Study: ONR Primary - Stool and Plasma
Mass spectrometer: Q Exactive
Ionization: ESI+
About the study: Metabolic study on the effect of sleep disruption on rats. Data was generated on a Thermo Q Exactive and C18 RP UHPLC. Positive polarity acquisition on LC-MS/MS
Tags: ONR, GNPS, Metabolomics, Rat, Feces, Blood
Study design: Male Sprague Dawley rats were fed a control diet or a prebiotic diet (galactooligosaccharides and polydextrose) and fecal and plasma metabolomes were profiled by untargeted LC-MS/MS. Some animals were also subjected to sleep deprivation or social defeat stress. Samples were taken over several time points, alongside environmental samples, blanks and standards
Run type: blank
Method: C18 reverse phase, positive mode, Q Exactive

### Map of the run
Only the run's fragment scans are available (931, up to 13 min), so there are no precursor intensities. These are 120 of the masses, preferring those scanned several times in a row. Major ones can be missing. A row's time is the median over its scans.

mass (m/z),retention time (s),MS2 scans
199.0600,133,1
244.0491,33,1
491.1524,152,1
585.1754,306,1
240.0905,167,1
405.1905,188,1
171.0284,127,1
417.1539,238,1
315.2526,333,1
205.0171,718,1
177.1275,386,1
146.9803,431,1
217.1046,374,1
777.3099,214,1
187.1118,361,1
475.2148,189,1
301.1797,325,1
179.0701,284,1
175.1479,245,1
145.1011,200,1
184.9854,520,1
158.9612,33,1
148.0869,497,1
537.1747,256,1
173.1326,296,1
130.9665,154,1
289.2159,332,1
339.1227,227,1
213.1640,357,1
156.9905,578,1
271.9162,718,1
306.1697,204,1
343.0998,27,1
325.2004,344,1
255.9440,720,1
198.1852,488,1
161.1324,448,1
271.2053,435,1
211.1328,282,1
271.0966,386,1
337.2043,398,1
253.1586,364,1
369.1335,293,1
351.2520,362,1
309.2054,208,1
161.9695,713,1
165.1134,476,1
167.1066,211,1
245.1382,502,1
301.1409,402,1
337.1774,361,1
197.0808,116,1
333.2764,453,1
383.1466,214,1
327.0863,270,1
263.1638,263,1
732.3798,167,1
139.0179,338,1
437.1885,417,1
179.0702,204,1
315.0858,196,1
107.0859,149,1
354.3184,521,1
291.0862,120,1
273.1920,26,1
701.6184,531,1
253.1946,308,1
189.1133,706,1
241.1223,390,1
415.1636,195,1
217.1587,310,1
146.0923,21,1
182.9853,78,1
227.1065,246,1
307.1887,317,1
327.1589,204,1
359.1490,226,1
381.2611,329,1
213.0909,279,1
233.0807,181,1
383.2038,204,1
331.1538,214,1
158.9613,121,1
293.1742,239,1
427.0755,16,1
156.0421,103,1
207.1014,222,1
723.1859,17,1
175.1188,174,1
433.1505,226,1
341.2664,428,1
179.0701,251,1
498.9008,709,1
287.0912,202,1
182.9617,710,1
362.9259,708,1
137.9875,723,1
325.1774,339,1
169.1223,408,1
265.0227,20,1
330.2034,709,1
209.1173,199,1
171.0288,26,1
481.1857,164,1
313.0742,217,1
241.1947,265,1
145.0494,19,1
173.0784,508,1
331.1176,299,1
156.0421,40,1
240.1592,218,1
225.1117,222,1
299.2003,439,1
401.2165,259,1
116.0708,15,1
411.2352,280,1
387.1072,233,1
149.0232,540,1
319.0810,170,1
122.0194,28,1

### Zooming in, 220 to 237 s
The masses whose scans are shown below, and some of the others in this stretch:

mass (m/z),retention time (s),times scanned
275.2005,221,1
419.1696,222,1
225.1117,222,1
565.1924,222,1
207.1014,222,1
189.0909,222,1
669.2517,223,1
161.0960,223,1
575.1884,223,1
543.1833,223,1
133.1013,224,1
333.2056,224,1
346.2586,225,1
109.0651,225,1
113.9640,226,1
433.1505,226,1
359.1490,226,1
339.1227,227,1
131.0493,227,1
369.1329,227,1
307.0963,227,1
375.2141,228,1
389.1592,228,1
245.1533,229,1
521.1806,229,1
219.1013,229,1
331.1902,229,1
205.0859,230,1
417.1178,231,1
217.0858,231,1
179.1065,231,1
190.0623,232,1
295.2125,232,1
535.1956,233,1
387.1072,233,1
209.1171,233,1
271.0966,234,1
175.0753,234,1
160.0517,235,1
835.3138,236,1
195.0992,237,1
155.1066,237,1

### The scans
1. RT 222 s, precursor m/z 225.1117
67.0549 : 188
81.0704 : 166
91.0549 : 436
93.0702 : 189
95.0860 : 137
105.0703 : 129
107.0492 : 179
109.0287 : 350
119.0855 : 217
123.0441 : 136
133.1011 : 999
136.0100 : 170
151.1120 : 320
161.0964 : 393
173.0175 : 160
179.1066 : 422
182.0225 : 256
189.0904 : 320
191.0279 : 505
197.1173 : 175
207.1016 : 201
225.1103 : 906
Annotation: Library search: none. Formula: undetermined. Precursor loses 2 H2O to 189.0904, CH2O2 to 179.1066, CH2O2 + H2O to 161.0964, C2H2O3 to 151.1120. By mass alone: 151.1120 C10H15O+, 133.1011 C10H13+, 123.0441 C7H7O2+, 119.0855 C9H11+, 109.0287 C6H5O2+, 107.0492 C7H7O+, 105.0703 C8H9+, 95.0860 C7H11+, 93.0702 C7H9+, 81.0704 C6H9+.

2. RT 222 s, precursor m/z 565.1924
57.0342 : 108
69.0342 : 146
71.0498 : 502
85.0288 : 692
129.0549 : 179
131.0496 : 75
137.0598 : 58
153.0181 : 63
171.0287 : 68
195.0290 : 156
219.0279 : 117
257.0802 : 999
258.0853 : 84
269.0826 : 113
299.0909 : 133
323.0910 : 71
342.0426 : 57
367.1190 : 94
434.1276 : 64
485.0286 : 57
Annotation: The ion is C27H33O13+. Confidence 1.00. Likely class: Flavonoids.
Peaks:
- 367.1190 C21H19O6+
- 323.0910 C19H15O5+
- 299.0909 C17H15O5+
- 195.0290 C9H7O5+
- 171.0287 C7H7O5+
- 153.0181 C7H5O4+
- 137.0598 C8H9O2+
- 131.0496 C9H7O+
- 129.0549 C6H9O3+
- 85.0288 C4H5O2+
- 71.0498 C4H7O+
- 69.0342 C4H5O+
- 57.0342 C3H5O+

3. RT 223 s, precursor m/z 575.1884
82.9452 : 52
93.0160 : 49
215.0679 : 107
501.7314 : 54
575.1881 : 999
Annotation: Best ion formula, uncertain: C30H32NaO10+.

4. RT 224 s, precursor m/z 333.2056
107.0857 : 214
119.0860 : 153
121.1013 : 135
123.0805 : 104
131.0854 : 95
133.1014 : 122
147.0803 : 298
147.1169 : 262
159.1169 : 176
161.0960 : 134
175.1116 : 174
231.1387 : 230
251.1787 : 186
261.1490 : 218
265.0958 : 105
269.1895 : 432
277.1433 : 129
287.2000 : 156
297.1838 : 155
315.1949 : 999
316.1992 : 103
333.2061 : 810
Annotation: C20H29O4+; most likely C20H28O4 as [M+H]+. No structure assigned. Confidence 0.79.
Peaks:
- 333.2061 C20H29O4+ (precursor)
- 277.1433 C16H21O4+
- 269.1895 C19H25O+
- 261.1490 C16H21O3+
- 231.1387 C15H19O2+
- 175.1116 C12H15O+
- 161.0960 C11H13O+
- 159.1169 C12H15+
- 147.1169 C11H15+
- 147.0803 C10H11O+
- 133.1014 C10H13+
- 131.0854 C10H11+
- 123.0805 C8H11O+
- 121.1013 C9H13+
- 119.0860 C9H11+
- 107.0857 C8H11+

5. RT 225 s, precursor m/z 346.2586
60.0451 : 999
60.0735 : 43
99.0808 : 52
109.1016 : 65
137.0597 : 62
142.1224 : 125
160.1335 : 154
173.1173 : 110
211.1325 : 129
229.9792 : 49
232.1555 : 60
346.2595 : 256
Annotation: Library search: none. Formula: undetermined. By mass alone: 173.1173 C9H17O3+, 160.1335 C8H18NO2+, 142.1224 C8H16NO+, 109.1016 C8H13+, 99.0808 C6H11O+.

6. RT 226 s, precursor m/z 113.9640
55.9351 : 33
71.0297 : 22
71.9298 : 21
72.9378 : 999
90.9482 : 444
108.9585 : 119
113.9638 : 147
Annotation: Reads as iron adduct ion (FeC2H4NO+). Confidence 0.97.

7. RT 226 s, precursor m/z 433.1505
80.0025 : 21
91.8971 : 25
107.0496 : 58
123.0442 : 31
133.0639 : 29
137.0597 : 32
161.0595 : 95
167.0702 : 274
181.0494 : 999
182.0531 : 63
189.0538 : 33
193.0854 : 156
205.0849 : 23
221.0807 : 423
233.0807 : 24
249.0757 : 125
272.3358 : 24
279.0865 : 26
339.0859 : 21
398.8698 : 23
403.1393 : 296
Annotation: C22H25O9+; most likely C22H24O9 as [M+H]+. No structure assigned. Confidence 0.85.
Peaks:
- 403.1393 C21H23O8+
- 249.0757 C13H13O5+
- 221.0807 C12H13O4+
- 193.0854 C11H13O3+
- 181.0494 C9H9O4+
- 167.0702 C9H11O3+
- 161.0595 C10H9O2+
- 107.0496 C7H7O+
Structure candidates for C22H24O9 [M+H]+, most likely first:
- C=C(C(=O)c1cc(OC)c(O)c(OC)c1)C(CO)C(=O)c1cc(OC)c(O)c(OC)c1 (0.18)
- COc1cc(C2OC(=O)C3C(c4cc(OC)c(O)c(OC)c4)OCC23)cc(OC)c1O (in silico) (0.09)
- not listed (0.73)

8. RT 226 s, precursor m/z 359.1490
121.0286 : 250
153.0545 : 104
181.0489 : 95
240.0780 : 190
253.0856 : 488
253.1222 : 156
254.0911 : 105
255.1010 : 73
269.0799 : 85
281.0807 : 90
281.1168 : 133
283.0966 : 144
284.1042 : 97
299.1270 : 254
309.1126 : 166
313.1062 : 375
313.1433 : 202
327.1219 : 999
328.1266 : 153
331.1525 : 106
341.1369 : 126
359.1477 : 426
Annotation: C20H23O6+; most likely C20H22O6 as [M+H]+. No structure assigned.

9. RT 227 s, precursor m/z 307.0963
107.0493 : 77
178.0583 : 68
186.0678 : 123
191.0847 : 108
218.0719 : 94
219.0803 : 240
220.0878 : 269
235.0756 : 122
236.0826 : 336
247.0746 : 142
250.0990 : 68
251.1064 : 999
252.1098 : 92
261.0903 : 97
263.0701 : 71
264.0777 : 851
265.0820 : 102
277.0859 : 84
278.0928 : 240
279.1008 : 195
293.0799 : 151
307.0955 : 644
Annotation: C19H15O4+; most likely C19H14O4 as [M+H]+. No structure assigned. Confidence 0.88.
Peaks:
- 307.0955 C19H15O4+ (precursor)
- 277.0859 C18H13O3+
- 264.0777 C17H12O3+•
- 263.0701 C17H11O3+
- 251.1064 C17H15O2+
- 236.0826 C16H12O2+•
- 235.0756 C16H11O2+
- 220.0878 C16H12O+•
- 219.0803 C16H11O+
- 186.0678 C12H10O2+•
- 107.0493 C7H7O+

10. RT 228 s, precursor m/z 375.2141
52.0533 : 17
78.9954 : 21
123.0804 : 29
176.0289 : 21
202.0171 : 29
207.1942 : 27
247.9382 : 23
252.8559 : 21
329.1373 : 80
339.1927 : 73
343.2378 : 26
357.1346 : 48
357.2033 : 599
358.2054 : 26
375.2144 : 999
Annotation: C20H32NaO5+; most likely C20H32O5 as [M+Na]+. No structure assigned. A better scan would help confirm this. Confidence 0.89.
Peaks:
- 375.2144 C20H32NaO5+ (precursor)
- 357.2033 C20H30NaO4+
- 123.0804 C8H11O+
Structure candidates for C20H32O5 [M+Na]+, most likely first:
- PGI2, CCCCCC(O)C=CC1C(O)CC2OC(=CCCCC(=O)O)CC21 (0.44)
- Prostaglandin E2, CCCCCC(O)C=CC1C(O)CC(=O)C1CC=CCCCC(=O)O (0.10)
- PGD2 (LMFA03010004), CCCCCC(O)C=CC1C(=O)CC(O)C1CC=CCCCC(=O)O (0.04)
- not listed (0.42)

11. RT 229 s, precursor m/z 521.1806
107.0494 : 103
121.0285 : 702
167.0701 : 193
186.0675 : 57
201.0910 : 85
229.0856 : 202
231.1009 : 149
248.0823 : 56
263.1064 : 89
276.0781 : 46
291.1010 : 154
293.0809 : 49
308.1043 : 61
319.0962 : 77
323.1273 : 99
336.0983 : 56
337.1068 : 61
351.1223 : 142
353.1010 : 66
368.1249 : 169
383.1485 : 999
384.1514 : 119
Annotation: C29H29O9+; most likely C29H28O9 as [M+H]+. No structure assigned. Confidence 0.71.
Peaks:
- 383.1485 C22H23O6+
- 368.1249 C21H20O6+•
- 351.1223 C21H19O5+
- 337.1068 C20H17O5+
- 319.0962 C20H15O4+
- 293.0809 C18H13O4+
- 263.1064 C18H15O2+
- 231.1009 C14H15O3+
- 229.0856 C14H13O3+
- 201.0910 C13H13O2+
- 167.0701 C9H11O3+
- 121.0285 C7H5O2+
- 107.0494 C7H7O+

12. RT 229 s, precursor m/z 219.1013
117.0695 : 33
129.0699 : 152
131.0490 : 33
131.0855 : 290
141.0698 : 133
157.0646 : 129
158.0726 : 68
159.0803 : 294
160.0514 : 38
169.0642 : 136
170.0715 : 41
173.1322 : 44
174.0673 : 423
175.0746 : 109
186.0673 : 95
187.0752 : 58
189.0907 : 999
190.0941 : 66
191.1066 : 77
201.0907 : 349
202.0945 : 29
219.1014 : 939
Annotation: The ion is C13H15O3+. Confidence 1.00.
Peaks:
- 219.1014 C13H15O3+ (precursor)
- 201.0907 C13H13O2+
- 191.1066 C12H15O2+
- 189.0907 C12H13O2+
- 187.0752 C12H11O2+
- 175.0746 C11H11O2+
- 174.0673 C11H10O2+•
- 169.0642 C12H9O+
- 159.0803 C11H11O+
- 157.0646 C11H9O+
- 141.0698 C11H9+
- 131.0855 C10H11+
- 129.0699 C10H9+

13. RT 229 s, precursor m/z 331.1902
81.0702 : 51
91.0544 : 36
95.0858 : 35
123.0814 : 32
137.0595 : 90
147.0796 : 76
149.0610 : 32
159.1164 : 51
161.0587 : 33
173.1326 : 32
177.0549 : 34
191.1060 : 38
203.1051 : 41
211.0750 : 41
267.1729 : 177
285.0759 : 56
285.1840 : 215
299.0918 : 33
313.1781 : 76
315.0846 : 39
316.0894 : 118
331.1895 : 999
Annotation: C20H27O4+; most likely C20H26O4 as [M+H]+. No structure assigned.

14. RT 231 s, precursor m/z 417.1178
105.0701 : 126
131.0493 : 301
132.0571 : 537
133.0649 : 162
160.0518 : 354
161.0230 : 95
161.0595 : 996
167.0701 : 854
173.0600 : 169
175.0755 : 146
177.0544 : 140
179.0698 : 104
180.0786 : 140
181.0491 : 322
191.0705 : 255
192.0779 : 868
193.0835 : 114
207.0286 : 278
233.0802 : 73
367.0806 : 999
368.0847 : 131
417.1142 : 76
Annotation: The ion is C21H21O9+. Confidence 1.00. Likely class: Coumarinolignans.
Peaks:
- 417.1142 C21H21O9+ (precursor)
- 233.0802 C13H13O4+
- 207.0286 C10H7O5+
- 192.0779 C11H12O3+•
- 191.0705 C11H11O3+
- 181.0491 C9H9O4+
- 180.0786 C10H12O3+•
- 179.0698 C10H11O3+
- 177.0544 C10H9O3+
- 175.0755 C11H11O2+
- 173.0600 C11H9O2+
- 167.0701 C9H11O3+
- 161.0595 C10H9O2+
- 161.0230 C9H5O3+
- 160.0518 C10H8O2+•
- 133.0649 C9H9O+
- 132.0571 C9H8O+•
- 131.0493 C9H7O+
- 105.0701 C8H9+

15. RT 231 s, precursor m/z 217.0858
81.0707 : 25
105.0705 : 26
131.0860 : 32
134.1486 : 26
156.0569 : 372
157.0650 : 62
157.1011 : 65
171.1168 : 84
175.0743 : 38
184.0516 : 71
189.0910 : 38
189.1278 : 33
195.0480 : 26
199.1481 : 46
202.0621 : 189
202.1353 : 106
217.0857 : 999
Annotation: The ion is C13H13O3+. Confidence 0.92.
Peaks:
- 217.0857 C13H13O3+ (precursor)
- 202.0621 C12H10O3+•
- 189.0910 C12H13O2+
- 184.0516 C12H8O2+•
- 157.0650 C11H9O+
- 156.0569 C11H8O+•
- 131.0860 C10H11+
- 105.0705 C8H9+
- 81.0707 C6H9+

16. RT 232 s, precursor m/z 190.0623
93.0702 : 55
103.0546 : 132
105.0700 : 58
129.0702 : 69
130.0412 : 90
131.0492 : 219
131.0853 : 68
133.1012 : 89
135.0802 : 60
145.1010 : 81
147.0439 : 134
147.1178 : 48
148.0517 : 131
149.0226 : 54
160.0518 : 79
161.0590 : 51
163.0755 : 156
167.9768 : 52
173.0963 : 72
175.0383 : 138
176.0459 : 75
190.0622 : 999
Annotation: Reads as calcium adduct ion (CaC5H14N2O3+). Confidence 0.51.

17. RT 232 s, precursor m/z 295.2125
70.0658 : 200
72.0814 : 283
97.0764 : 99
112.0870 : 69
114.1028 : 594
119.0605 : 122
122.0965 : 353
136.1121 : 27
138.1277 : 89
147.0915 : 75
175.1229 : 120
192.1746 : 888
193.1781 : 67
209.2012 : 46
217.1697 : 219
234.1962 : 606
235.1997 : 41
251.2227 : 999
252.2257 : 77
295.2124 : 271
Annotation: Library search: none. Tentative formulas, best first: C15H27N4O2+ 0.36. Precursor loses CO2 to 251.2227. By mass alone: 147.0915 C9H11N2+, 138.1277 C9H16N+, 122.0965 C8H12N+, 119.0605 C7H7N2+, 114.1028 C5H12N3+, 112.0870 C5H10N3+, 97.0764 C5H9N2+.

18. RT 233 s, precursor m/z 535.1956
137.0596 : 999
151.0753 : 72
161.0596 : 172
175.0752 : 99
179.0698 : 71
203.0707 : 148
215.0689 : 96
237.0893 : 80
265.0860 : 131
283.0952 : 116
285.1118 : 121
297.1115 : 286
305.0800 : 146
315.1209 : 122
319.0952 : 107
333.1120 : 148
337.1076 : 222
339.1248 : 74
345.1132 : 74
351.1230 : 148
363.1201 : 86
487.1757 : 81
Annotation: Tentatively COc1cc(C2Oc3c(OC)cc(C4Oc5c(OC)cc(C=CC=O)cc5C4CO)cc3C2CO)ccc1O or a related isomer (C30H30O9, [M+H]+). Confidence 0.51.
Peaks:
- 487.1757 C29H27O7+
- 351.1230 C21H19O5+
- 345.1132 C22H17O4+
- 337.1076 C20H17O5+
- 333.1120 C21H17O4+
- 285.1118 C17H17O4+
- 265.0860 C17H13O3+
- 203.0707 C12H11O3+
- 179.0698 C10H11O3+
- 175.0752 C11H11O2+
- 161.0596 C10H9O2+
- 151.0753 C9H11O2+
- 137.0596 C8H9O2+
Structure candidates for C30H30O9 [M+H]+, most likely first:
- COc1cc(C2Oc3c(OC)cc(C4Oc5c(OC)cc(C=CC=O)cc5C4CO)cc3C2CO)ccc1O (0.32)
- not listed (0.68)

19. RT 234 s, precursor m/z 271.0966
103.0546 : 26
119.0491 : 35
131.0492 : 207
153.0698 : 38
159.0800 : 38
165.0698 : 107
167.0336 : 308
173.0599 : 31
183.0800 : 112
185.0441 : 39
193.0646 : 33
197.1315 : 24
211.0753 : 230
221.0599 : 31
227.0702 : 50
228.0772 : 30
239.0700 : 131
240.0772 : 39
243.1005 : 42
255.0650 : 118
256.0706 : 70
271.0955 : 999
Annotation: C16H15O4+; most likely C16H14O4 as [M+H]+. No structure assigned. Confidence 0.90.
Peaks:
- 271.0955 C16H15O4+ (precursor)
- 255.0650 C15H11O4+
- 239.0700 C15H11O3+
- 227.0702 C14H11O3+
- 221.0599 C15H9O2+
- 211.0753 C14H11O2+
- 193.0646 C14H9O+
- 183.0800 C13H11O+
- 173.0599 C11H9O2+
- 167.0336 C8H7O4+
- 165.0698 C13H9+
- 159.0800 C11H11O+
- 153.0698 C12H9+
- 131.0492 C9H7O+
- 119.0491 C8H7O+
- 103.0546 C8H7+
Structure candidates for C16H14O4 [M+H]+, most likely first:
- Dalbergione, 4-Methoxy-4'-Hydroxy-, C=CC(C1=CC(=O)C(OC)=CC1=O)c1ccc(O)cc1 (0.18)
- 1-(2,5-dihydroxy-4-methoxyphenyl)-3-phenylprop-2-en-1-one, COc1cc(O)c(C(=O)C=Cc2ccccc2)cc1O (0.07)
- not listed (0.75)

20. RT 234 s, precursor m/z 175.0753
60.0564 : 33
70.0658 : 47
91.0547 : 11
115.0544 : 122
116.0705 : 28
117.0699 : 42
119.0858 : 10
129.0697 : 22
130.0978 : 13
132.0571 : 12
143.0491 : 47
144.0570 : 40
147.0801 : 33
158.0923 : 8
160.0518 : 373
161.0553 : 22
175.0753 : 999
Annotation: The ion is best explained as C11H11O2+.
Peaks:
- 175.0753 C11H11O2+ (precursor)
- 160.0518 C10H8O2+•
- 147.0801 C10H11O+
- 144.0570 C10H8O+•
- 143.0491 C10H7O+
- 129.0697 C10H9+
- 117.0699 C9H9+
- 115.0544 C9H7+

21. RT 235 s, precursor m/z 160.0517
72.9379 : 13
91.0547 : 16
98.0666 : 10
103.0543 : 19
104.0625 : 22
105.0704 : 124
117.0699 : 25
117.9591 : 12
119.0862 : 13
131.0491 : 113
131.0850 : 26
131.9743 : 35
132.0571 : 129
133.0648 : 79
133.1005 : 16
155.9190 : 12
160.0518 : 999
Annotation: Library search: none. Formula: undetermined. Precursor loses CO to 132.0571. By mass alone: 131.0491 C9H7O+, 105.0704 C8H9+, 103.0543 C8H7+, 91.0547 C7H7+.

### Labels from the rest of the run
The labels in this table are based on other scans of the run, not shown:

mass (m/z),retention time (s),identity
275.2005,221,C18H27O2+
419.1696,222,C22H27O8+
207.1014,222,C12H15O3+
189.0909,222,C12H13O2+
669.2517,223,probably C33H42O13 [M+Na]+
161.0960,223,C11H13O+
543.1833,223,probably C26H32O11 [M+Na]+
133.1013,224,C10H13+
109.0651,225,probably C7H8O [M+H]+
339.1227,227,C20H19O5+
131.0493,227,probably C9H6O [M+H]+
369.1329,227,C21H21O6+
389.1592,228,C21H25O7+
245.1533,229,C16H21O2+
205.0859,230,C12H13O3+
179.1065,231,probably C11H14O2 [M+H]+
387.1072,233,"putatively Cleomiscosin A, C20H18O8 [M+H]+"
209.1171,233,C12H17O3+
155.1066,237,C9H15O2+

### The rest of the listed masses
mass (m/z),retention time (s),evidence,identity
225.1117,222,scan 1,unknown
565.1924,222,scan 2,C27H33O13+
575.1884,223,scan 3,tentatively C30H32NaO10+
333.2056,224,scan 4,probably C20H28O4 [M+H]+
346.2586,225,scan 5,unknown
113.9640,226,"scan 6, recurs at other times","probably an iron adduct ion (perhaps background, or a peak's tail)"
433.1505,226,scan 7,probably C22H24O9 [M+H]+
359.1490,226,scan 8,probably C20H22O6 [M+H]+
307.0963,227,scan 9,probably C19H14O4 [M+H]+
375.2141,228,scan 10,probably C20H32O5 [M+Na]+
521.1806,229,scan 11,probably C29H28O9 [M+H]+
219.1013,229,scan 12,C13H15O3+
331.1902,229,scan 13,probably C20H26O4 [M+H]+
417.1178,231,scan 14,C21H21O9+
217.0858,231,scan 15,C13H13O3+
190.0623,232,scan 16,probably a calcium adduct ion
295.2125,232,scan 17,unknown
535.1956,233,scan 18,"tentatively COc1cc(C2Oc3c(OC)cc(C4Oc5c(OC)cc(C=CC=O)cc5C4CO)cc3C2CO)ccc1O or an isomer, C30H30O9 [M+H]+"
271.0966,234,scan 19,probably C16H14O4 [M+H]+
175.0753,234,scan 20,C11H11O2+
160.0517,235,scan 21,unknown
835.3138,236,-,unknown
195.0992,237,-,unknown